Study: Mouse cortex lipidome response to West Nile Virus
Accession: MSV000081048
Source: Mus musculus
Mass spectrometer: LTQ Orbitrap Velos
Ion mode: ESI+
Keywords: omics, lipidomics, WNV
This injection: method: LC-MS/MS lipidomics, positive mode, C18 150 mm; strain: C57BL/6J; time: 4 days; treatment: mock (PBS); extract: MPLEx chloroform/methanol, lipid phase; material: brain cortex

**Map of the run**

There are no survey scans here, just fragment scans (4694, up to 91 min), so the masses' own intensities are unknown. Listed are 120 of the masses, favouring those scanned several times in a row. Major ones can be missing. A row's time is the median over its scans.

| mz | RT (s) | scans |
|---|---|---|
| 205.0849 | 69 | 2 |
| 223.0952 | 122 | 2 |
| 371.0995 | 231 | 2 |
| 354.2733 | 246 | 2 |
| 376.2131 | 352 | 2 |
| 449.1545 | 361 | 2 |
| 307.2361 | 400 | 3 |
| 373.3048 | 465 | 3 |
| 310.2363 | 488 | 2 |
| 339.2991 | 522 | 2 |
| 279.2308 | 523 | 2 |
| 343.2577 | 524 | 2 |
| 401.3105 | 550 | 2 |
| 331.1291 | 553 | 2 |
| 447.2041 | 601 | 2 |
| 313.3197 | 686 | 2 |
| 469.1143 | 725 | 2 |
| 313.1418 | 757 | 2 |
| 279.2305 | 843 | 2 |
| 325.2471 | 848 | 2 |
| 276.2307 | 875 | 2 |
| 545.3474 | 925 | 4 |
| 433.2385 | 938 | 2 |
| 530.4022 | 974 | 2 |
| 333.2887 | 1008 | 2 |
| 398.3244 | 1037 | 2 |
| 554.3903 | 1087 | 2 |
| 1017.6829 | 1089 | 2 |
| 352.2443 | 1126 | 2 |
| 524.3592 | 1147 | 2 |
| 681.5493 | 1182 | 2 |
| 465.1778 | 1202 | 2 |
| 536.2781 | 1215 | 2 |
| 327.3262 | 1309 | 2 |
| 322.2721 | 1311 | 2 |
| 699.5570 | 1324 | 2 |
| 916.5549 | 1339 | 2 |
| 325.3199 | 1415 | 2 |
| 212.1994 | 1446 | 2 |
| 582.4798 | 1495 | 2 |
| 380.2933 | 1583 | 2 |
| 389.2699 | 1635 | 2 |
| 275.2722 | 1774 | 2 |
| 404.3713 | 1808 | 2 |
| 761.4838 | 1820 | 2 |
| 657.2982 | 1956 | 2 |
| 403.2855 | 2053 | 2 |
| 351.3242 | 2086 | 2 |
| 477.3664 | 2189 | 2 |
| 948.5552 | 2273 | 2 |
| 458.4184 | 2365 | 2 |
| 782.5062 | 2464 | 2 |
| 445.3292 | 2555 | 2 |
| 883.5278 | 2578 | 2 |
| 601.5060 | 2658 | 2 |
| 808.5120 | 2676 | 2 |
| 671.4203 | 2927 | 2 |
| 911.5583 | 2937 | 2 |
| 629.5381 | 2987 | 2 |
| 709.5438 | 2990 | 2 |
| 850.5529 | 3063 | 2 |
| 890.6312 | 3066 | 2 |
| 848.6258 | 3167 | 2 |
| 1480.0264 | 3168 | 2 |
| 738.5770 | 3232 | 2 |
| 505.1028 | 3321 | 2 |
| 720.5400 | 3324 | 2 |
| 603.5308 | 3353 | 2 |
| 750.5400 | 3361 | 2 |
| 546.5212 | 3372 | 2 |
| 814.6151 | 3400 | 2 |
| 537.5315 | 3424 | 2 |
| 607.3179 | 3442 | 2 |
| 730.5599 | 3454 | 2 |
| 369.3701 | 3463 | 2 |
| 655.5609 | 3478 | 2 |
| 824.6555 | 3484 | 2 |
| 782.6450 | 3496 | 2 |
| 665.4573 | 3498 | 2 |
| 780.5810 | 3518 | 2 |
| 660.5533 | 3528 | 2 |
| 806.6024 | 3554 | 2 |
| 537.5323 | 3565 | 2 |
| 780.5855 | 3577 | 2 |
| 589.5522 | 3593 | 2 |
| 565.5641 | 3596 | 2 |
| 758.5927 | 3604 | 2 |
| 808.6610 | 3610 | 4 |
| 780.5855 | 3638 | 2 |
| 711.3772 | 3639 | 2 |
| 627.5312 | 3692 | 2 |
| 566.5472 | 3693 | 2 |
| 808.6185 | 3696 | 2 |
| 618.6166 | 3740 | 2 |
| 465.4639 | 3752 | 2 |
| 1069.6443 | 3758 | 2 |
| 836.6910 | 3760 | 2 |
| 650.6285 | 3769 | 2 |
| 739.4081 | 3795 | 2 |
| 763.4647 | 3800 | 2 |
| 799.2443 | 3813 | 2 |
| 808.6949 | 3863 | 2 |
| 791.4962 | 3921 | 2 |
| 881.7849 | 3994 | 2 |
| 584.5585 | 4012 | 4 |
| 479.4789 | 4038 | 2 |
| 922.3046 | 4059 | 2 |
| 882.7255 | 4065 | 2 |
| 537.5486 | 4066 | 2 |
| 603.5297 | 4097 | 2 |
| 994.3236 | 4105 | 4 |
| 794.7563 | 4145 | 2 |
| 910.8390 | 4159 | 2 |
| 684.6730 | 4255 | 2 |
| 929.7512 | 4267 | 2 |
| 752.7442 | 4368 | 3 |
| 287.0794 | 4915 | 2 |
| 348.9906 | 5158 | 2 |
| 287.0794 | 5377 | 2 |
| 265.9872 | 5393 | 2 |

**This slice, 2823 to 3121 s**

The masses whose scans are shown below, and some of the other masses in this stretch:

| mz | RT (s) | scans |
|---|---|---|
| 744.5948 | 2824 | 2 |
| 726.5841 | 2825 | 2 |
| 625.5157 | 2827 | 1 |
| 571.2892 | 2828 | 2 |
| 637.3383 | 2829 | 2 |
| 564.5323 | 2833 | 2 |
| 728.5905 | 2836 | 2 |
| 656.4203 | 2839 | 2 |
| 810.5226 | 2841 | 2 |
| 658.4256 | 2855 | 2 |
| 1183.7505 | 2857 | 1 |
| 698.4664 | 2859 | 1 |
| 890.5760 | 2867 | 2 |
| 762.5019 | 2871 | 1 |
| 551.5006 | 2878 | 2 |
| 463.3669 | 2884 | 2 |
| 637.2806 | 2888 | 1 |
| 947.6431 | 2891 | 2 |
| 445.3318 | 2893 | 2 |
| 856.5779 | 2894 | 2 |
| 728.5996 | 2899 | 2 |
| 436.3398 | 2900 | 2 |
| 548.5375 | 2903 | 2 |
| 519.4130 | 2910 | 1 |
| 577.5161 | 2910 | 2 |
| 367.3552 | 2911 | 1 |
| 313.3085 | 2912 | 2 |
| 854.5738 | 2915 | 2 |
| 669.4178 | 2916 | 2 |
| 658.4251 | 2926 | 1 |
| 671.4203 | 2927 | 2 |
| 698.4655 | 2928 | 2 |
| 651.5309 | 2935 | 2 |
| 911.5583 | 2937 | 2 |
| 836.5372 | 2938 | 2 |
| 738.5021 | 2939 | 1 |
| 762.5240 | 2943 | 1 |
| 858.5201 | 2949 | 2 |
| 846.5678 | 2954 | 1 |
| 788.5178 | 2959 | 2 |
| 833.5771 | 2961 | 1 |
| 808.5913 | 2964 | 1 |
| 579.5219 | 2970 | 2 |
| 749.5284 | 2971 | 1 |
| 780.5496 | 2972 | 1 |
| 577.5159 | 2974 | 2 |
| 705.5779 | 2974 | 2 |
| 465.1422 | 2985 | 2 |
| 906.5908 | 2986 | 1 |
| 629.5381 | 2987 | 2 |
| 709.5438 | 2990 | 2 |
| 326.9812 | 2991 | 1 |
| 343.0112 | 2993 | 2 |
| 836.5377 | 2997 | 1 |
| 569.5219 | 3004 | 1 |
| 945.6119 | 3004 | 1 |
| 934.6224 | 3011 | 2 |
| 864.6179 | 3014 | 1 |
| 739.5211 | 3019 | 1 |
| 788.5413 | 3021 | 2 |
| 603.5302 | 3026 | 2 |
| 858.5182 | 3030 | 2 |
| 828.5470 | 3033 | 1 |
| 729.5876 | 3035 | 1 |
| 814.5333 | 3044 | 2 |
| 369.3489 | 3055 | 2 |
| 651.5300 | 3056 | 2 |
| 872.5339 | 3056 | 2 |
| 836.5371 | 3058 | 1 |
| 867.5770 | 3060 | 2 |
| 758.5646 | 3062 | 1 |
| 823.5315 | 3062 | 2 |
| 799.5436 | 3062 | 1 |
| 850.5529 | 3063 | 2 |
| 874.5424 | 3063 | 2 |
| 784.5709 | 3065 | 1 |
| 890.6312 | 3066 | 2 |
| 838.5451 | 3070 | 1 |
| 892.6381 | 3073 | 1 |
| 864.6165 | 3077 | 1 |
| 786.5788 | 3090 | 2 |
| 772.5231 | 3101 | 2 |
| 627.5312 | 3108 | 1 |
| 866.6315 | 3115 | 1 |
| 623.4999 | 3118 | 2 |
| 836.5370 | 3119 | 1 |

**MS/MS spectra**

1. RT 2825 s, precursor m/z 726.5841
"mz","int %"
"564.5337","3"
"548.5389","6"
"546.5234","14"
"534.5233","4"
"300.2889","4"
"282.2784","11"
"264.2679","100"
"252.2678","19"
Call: Fragments are those of a hexosylceramide. Mass fits HexCer 18:1;O2/18:1, C42H79NO8, as [M+H]+.
Fragment ions: 252.2678 C17H34N+ | 264.2679 C18H34N+ | 282.2784 C18H36NO+ | 300.2889 C18H38NO2+ | 534.5233 C35H68NO2+ | 546.5234 C36H68NO2+ | 548.5389 C36H70NO2+

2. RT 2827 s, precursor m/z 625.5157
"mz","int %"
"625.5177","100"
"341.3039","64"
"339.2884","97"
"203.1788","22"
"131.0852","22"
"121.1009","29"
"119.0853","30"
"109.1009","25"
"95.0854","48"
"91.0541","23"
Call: Tentative composition C41H69O4+. Confidence 0.80. Likely class: Glycerolipids.
Fragment ions: 91.0541 C7H7+ | 95.0854 C7H11+ | 109.1009 C8H13+ | 119.0853 C9H11+ | 121.1009 C9H13+ | 131.0852 C10H11+ | 203.1788 C15H23+ | 339.2884 C21H39O3+ | 341.3039 C21H41O3+ | 625.5177 C41H69O4+ (precursor)

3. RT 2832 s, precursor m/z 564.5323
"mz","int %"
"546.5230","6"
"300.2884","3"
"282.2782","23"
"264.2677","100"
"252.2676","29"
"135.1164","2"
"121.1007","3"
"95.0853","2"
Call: The fragments point to ceramide: Cer 18:1;O2/18:1, C36H69NO3, [M+H]+.
Fragment ions: 252.2676 C17H34N+ | 264.2677 C18H34N+ | 282.2782 C18H36NO+ | 546.5230 C36H68NO2+

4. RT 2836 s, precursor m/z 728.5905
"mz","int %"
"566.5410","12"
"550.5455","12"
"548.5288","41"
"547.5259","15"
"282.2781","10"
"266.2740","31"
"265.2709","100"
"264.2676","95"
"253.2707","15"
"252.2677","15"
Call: Mass differences fit C6H10O5 to 566.5410, C6H12O6 to 548.5288.

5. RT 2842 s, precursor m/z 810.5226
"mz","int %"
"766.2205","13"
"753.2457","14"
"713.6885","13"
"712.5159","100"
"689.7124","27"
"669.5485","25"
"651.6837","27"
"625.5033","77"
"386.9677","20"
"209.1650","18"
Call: Ion C44H77NO10P+, likely [M+H]+ of C44H76NO10P; structure open. Confidence 0.88. Likely class: Glycerophospholipids. This scan alone may not settle the call.
Fragment ions: 625.5033 C37H69O7+ | 712.5159 C43H70NO7+

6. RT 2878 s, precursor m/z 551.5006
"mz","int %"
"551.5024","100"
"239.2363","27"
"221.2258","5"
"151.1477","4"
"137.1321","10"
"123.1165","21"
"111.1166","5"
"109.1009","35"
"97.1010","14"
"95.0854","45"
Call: Ion formula C35H67O4+; adduct and structure open. Confidence 1.00. Likely class: Glycerolipids.
Fragment ions: 95.0854 C7H11+ | 97.1010 C7H13+ | 109.1009 C8H13+ | 111.1166 C8H15+ | 123.1165 C9H15+ | 137.1321 C10H17+ | 151.1477 C11H19+ | 221.2258 C16H29+ | 239.2363 C16H31O+ | 551.5024 C35H67O4+ (precursor)

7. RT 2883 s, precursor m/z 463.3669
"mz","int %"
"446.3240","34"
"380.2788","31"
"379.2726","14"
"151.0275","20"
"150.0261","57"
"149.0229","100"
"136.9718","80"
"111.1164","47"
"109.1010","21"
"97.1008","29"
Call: By mass alone: 111.1164 C8H15+, 109.1010 C8H13+, 97.1008 C7H13+.

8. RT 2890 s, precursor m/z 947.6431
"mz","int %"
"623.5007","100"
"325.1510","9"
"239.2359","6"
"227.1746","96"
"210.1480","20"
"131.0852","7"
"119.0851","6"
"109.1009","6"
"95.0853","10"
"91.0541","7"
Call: By mass alone: 131.0852 C10H11+, 119.0851 C9H11+, 109.1009 C8H13+, 95.0853 C7H11+, 91.0541 C7H7+.

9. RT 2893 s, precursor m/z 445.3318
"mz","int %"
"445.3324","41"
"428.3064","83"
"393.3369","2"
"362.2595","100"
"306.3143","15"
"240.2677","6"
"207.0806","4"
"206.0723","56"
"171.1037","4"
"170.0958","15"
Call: Formula candidates: C28H46ClN2+, score 0.65. Top candidate: [M+H]+ of C28H45ClN2. If C28H46ClN2+: assigned ions: 428.3064 C28H43ClN+, 362.2595 C23H37ClN+, 306.3143 C21H40N+, 240.2677 C16H34N+, 206.0723 C12H13ClN+, 170.0958 C12H12N+. Mass differences fit NH3 to 428.3064.

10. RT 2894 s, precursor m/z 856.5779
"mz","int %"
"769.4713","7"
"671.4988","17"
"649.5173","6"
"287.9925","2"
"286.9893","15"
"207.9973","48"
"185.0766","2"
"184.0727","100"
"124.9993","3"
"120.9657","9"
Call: Fragments are those of a phosphatidylcholine. Mass fits PC 42:9, C50H82NO8P, as [M+H]+.
Fragment ions: 184.0727 C5H15NO4P+

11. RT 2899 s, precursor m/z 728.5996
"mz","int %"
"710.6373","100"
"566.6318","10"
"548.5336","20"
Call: Ion formula C42H82NO8+; adduct and structure open. This scan alone may not settle the call. Some main peaks are unassigned, so the spectrum may be mixed.

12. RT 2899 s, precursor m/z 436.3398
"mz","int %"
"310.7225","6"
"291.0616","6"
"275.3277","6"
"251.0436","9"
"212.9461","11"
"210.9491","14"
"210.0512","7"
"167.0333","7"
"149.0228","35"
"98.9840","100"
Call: Tentative composition C26H46NO4+. Some main peaks are unassigned, so the spectrum may be mixed.

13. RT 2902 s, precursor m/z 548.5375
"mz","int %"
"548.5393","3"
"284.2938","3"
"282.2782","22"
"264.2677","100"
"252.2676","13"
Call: Ion formula C36H70NO2+; adduct and structure open. Confidence 1.00. Likely class: Sphingolipids.
Fragment ions: 252.2676 C17H34N+ | 264.2677 C18H34N+ | 282.2782 C18H36NO+ | 548.5393 C36H70NO2+ (precursor)

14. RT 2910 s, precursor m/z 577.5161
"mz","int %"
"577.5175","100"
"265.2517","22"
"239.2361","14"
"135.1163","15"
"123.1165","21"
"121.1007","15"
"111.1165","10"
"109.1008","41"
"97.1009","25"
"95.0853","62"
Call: Ion formula C37H69O4+; adduct and structure open. Confidence 1.00. Likely class: Glycerolipids.
Fragment ions: 95.0853 C7H11+ | 97.1009 C7H13+ | 109.1008 C8H13+ | 111.1165 C8H15+ | 121.1007 C9H13+ | 123.1165 C9H15+ | 135.1163 C10H15+ | 239.2361 C16H31O+ | 265.2517 C18H33O+ | 577.5175 C37H69O4+ (precursor)

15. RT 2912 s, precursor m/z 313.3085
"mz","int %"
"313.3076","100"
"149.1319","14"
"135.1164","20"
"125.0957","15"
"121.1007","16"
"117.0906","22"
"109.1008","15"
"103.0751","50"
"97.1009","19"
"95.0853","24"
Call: Ion formula C20H41O2+; adduct and structure open. Confidence 1.00. Likely class: Fatty Acyls.
Fragment ions: 95.0853 C7H11+ | 97.1009 C7H13+ | 103.0751 C5H11O2+ | 109.1008 C8H13+ | 117.0906 C6H13O2+ | 121.1007 C9H13+ | 125.0957 C8H13O+ | 135.1164 C10H15+ | 149.1319 C11H17+ | 313.3076 C20H41O2+ (precursor)

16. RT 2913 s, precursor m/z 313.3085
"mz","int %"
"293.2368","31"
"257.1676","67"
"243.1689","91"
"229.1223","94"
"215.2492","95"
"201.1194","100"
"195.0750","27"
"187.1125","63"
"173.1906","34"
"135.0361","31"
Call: Tentative composition C20H41O2+. Some main peaks are unassigned, so the spectrum may be mixed.

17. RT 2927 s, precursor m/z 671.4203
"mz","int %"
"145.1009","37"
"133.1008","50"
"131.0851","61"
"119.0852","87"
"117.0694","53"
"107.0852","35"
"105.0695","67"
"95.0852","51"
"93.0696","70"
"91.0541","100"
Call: Formula candidates: C32H63O14+, score 0.12. By mass alone: 145.1009 C11H13+, 133.1008 C10H13+, 131.0851 C10H11+, 119.0852 C9H11+, 117.0694 C9H9+, 107.0852 C8H11+, 105.0695 C8H9+, 95.0852 C7H11+, 93.0696 C7H9+, 91.0541 C7H7+.

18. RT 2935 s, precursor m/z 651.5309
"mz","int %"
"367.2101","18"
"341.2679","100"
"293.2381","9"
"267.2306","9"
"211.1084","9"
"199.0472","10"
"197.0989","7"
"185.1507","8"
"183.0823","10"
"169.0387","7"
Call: Ion C43H71O4+, likely [M+H-H2O]+ of C43H72O5; structure open. Confidence 0.88. Likely class: Glycerolipids. This scan alone may not settle the call.
Fragment ions: 267.2306 C17H31O2+ | 341.2679 C20H37O4+

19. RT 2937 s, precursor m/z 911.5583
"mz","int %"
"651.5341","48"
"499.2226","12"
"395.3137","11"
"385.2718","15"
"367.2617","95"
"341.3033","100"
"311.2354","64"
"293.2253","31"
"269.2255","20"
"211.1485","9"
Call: Ion C49H84O13P+, likely [M+H]+ of C49H83O13P; structure open. Confidence 0.92. Likely class: Glycerophospholipids.
Fragment ions: 211.1485 C16H19+ | 269.2255 C20H29+ | 293.2253 C22H29+ | 311.2354 C22H31O+ | 341.3033 C21H41O3+ | 367.2617 C25H35O2+ | 395.3137 C24H43O4+ | 499.2226 C28H36O6P+ | 651.5341 C43H71O4+

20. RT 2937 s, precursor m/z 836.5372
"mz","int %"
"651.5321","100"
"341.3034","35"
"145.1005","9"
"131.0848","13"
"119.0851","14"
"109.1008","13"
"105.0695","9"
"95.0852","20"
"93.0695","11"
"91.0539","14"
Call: Fragments are those of a phosphatidylserine. Mass fits PS 40:6, C46H78NO10P, as [M+H]+. Only the total of carbons and double bonds is known.
Fragment ions: 91.0539 C7H7+ | 93.0695 C7H9+ | 95.0852 C7H11+ | 105.0695 C8H9+ | 109.1008 C8H13+ | 119.0851 C9H11+ | 131.0848 C10H11+ | 145.1005 C11H13+ | 341.3034 C21H41O3+

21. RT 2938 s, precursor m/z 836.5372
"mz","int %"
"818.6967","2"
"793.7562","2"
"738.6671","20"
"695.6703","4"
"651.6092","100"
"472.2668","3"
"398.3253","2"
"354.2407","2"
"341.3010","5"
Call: Ion formula C46H79NO10P+; adduct and structure open. This scan alone may not settle the call.

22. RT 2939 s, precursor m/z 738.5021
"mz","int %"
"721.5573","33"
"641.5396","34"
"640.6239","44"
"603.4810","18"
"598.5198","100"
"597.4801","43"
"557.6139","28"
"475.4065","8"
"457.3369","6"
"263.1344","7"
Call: Probably PE 36:5, C41H72NO8P, as [M+H]+.

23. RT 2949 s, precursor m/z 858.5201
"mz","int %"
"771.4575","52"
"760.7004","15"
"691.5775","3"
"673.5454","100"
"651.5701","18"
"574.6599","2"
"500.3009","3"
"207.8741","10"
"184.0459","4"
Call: Ion C46H78NNaO10P+, likely [M+Na]+ of C46H78NO10P; structure open. Confidence 0.91. Likely class: Glycerophospholipids. This scan alone may not settle the call.
Fragment ions: 651.5701 C44H75O3+

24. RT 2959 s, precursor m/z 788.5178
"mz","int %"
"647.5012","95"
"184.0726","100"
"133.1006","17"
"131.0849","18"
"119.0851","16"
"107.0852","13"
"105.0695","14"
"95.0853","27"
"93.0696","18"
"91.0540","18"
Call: Ion formula C45H75NO8P+; adduct and structure open. Confidence 1.00. Likely class: Glycerophospholipids.
Fragment ions: 91.0540 C7H7+ | 93.0696 C7H9+ | 95.0853 C7H11+ | 105.0695 C8H9+ | 107.0852 C8H11+ | 119.0851 C9H11+ | 131.0849 C10H11+ | 133.1006 C10H13+ | 184.0726 C5H15NO4P+ | 647.5012 C43H67O4+

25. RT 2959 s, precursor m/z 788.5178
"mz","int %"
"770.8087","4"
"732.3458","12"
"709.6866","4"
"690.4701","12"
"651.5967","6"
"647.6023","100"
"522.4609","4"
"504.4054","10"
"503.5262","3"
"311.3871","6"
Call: Ion formula C45H75NO8P+; adduct and structure open. This scan alone may not settle the call. Some main peaks are unassigned, so the spectrum may be mixed.

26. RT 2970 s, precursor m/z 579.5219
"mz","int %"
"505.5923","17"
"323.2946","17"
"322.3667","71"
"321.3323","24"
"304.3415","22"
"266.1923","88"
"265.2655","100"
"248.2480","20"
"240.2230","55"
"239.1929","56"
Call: Tentative composition C37H69O4+. The selected precursor is its M+2 isotope peak.

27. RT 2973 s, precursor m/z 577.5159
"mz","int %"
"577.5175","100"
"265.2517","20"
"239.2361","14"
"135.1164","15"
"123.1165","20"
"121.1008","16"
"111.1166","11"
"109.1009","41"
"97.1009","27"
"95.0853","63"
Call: Ion formula C37H69O4+; adduct and structure open. Confidence 1.00. Likely class: Glycerolipids.
Fragment ions: 95.0853 C7H11+ | 97.1009 C7H13+ | 109.1009 C8H13+ | 111.1166 C8H15+ | 121.1008 C9H13+ | 123.1165 C9H15+ | 135.1164 C10H15+ | 239.2361 C16H31O+ | 265.2517 C18H33O+ | 577.5175 C37H69O4+ (precursor)

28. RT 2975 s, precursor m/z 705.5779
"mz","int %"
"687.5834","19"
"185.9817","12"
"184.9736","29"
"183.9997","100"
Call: Tentative composition C39H80N2O6P+. The selected precursor is its M+2 isotope peak. Confidence 0.75.

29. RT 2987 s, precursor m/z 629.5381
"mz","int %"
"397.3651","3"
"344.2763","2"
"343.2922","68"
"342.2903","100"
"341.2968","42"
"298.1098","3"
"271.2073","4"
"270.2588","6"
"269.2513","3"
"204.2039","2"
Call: Tentative composition C41H71O4+. The selected precursor is its M+2 isotope peak.

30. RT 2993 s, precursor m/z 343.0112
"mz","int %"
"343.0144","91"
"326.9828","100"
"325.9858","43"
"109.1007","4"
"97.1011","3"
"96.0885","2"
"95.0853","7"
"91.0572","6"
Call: Mass differences fit NH3 to 325.9858. By mass alone: 95.0853 C7H11+.

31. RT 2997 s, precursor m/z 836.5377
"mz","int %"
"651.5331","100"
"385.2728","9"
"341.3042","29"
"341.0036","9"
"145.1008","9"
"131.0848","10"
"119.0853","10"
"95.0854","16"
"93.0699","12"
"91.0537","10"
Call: phosphatidylserine; PS 40:6; C46H78NO10P; [M+H]+.
Fragment ions: 91.0537 C7H7+ | 93.0699 C7H9+ | 95.0854 C7H11+ | 119.0853 C9H11+ | 131.0848 C10H11+ | 145.1008 C11H13+ | 341.0036 C13H10O9P+ | 341.3042 C21H41O3+ | 385.2728 C25H37O3+

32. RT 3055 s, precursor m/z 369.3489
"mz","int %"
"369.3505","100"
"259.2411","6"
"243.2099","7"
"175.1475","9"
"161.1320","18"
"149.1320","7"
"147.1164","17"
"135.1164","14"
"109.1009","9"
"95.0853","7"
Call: Ion formula C27H45+; adduct and structure open. Confidence 1.00. Likely class: Steroids and steroid derivatives.
Fragment ions: 95.0853 C7H11+ | 109.1009 C8H13+ | 135.1164 C10H15+ | 147.1164 C11H15+ | 149.1320 C11H17+ | 161.1320 C12H17+ | 175.1475 C13H19+ | 243.2099 C18H27+ | 259.2411 C19H31+ | 369.3505 C27H45+ (precursor)

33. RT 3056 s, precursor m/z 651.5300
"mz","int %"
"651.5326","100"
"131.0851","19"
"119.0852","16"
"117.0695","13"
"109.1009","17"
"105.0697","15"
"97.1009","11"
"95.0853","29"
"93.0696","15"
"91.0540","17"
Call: Ion formula C43H71O4+; adduct and structure open. Confidence 0.97. Likely class: Glycerolipids.
Fragment ions: 91.0540 C7H7+ | 93.0696 C7H9+ | 95.0853 C7H11+ | 97.1009 C7H13+ | 105.0697 C8H9+ | 109.1009 C8H13+ | 117.0695 C9H9+ | 119.0852 C9H11+ | 131.0851 C10H11+ | 651.5326 C43H71O4+ (precursor)

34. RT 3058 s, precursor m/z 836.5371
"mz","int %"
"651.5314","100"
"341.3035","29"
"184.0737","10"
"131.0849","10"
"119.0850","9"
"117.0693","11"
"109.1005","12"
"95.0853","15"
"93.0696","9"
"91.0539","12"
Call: [M+H]+ of PS 40:6, C46H78NO10P (rule-based lipid annotation). Only the total of carbons and double bonds is known.
Fragment ions: 91.0539 C7H7+ | 93.0696 C7H9+ | 95.0853 C7H11+ | 109.1005 C8H13+ | 117.0693 C9H9+ | 119.0850 C9H11+ | 131.0849 C10H11+ | 341.3035 C21H41O3+

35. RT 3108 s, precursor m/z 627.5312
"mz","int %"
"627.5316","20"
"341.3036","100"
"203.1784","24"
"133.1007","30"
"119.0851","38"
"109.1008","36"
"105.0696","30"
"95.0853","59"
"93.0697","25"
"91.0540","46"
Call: Tentative composition C41H71O4+.
Fragment ions: 91.0540 C7H7+ | 93.0697 C7H9+ | 95.0853 C7H11+ | 105.0696 C8H9+ | 109.1008 C8H13+ | 119.0851 C9H11+ | 133.1007 C10H13+ | 203.1784 C15H23+ | 341.3036 C21H41O3+ | 627.5316 C41H71O4+ (precursor)

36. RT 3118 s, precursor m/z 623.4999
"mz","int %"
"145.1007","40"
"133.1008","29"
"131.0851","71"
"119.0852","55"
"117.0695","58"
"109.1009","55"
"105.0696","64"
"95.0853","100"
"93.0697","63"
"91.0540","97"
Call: Ion C41H67O4+, likely [M+H-H2O]+ of C41H68O5; structure open. Confidence 0.96. Likely class: Glycerolipids.
Fragment ions: 91.0540 C7H7+ | 93.0697 C7H9+ | 95.0853 C7H11+ | 105.0696 C8H9+ | 109.1009 C8H13+ | 117.0695 C9H9+ | 119.0852 C9H11+ | 131.0851 C10H11+ | 133.1008 C10H13+ | 145.1007 C11H13+

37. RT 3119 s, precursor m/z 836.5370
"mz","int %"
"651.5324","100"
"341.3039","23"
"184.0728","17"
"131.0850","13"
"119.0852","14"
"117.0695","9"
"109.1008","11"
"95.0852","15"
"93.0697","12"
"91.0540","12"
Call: Fragments are those of a phosphatidylserine. Mass fits PS 40:6, C46H78NO10P, as [M+H]+.
Fragment ions: 91.0540 C7H7+ | 93.0697 C7H9+ | 95.0852 C7H11+ | 109.1008 C8H13+ | 117.0695 C9H9+ | 119.0852 C9H11+ | 131.0850 C10H11+ | 341.3039 C21H41O3+

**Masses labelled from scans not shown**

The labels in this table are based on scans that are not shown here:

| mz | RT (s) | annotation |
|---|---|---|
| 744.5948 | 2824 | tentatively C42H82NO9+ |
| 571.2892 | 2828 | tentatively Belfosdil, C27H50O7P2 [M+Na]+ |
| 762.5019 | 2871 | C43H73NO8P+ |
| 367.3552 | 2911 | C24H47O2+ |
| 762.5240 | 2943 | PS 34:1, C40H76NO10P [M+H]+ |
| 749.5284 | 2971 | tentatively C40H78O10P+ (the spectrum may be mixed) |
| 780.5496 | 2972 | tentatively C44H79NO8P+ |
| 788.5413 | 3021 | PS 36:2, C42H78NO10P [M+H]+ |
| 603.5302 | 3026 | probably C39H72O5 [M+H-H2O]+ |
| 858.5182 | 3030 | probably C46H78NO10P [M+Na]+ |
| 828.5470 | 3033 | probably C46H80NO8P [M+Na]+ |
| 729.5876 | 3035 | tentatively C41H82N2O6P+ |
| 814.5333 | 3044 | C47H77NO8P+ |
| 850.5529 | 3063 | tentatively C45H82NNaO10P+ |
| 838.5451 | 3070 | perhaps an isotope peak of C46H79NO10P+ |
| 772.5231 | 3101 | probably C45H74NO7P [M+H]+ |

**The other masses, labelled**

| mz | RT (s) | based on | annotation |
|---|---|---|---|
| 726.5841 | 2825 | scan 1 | HexCer 18:1;O2/18:1, C42H79NO8 [M+H]+ |
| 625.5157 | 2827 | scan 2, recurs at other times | tentatively C41H69O4+ (perhaps background, or a peak's tail) |
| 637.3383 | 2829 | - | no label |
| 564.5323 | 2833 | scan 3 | Cer 18:1;O2/18:1, C36H69NO3 [M+H]+ |
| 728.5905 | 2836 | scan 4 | no label |
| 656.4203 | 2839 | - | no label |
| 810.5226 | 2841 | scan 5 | probably C44H76NO10P [M+H]+ |
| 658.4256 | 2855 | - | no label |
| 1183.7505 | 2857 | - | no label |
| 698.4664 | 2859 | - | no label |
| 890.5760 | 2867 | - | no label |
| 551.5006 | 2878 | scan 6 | C35H67O4+ |
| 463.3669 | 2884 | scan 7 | no label |
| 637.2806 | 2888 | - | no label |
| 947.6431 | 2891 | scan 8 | no label |
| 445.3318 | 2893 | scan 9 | no label |
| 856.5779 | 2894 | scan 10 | PC 42:9, C50H82NO8P [M+H]+ |
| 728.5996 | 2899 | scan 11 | probably C42H82NO8+ (the spectrum may be mixed) |
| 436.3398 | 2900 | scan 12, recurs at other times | tentatively C26H46NO4+ (the spectrum may be mixed) (perhaps background, or a peak's tail) |
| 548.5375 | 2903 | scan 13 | C36H70NO2+ |
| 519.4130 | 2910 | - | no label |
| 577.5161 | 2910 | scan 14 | C37H69O4+ |
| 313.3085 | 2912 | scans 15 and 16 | C20H41O2+ |
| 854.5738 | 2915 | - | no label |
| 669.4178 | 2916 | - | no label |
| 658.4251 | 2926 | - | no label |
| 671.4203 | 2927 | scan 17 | no label |
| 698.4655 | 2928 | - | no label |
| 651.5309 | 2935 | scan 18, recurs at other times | probably C43H72O5 [M+H-H2O]+ (perhaps background, or a peak's tail) |
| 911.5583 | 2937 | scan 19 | probably C49H83O13P [M+H]+ |
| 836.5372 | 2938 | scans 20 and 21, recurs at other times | PS 40:6, C46H78NO10P [M+H]+ (perhaps background, or a peak's tail) |
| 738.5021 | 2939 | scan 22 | likely PE 36:5, C41H72NO8P [M+H]+ |
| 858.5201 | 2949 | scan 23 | probably C46H78NO10P [M+Na]+ |
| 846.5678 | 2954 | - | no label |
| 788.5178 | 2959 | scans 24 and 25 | C45H75NO8P+ |
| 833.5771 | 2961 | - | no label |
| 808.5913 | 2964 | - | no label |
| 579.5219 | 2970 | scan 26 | perhaps an isotope peak of C37H69O4+ |
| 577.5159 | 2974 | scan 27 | C37H69O4+ |
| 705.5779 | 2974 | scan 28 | perhaps an isotope peak of C39H80N2O6P+ |
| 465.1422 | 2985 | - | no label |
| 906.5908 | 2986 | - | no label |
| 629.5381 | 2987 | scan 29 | perhaps an isotope peak of C41H71O4+ |
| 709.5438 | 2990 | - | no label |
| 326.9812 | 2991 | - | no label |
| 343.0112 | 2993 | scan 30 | no label |
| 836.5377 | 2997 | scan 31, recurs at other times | PS 40:6, C46H78NO10P [M+H]+ (perhaps background, or a peak's tail) |
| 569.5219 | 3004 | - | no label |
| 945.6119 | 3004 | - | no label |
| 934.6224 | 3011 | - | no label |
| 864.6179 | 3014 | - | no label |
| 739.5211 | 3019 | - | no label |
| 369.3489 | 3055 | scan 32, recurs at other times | C27H45+ (perhaps background, or a peak's tail) |
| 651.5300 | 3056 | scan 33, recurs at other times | C43H71O4+ (perhaps background, or a peak's tail) |
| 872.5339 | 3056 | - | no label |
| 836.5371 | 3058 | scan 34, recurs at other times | PS 40:6, C46H78NO10P [M+H]+ (perhaps background, or a peak's tail) |
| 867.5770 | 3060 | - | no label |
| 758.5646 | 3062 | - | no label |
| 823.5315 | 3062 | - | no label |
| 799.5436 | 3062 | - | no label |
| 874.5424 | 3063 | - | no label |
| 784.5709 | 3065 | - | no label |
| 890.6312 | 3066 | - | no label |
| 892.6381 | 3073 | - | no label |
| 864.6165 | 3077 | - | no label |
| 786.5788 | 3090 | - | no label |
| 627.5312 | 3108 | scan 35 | tentatively C41H71O4+ |
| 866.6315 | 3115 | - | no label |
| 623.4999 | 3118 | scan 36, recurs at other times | probably C41H68O5 [M+H-H2O]+ (perhaps background, or a peak's tail) |
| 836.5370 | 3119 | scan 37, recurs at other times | PS 40:6, C46H78NO10P [M+H]+ (perhaps background, or a peak's tail) |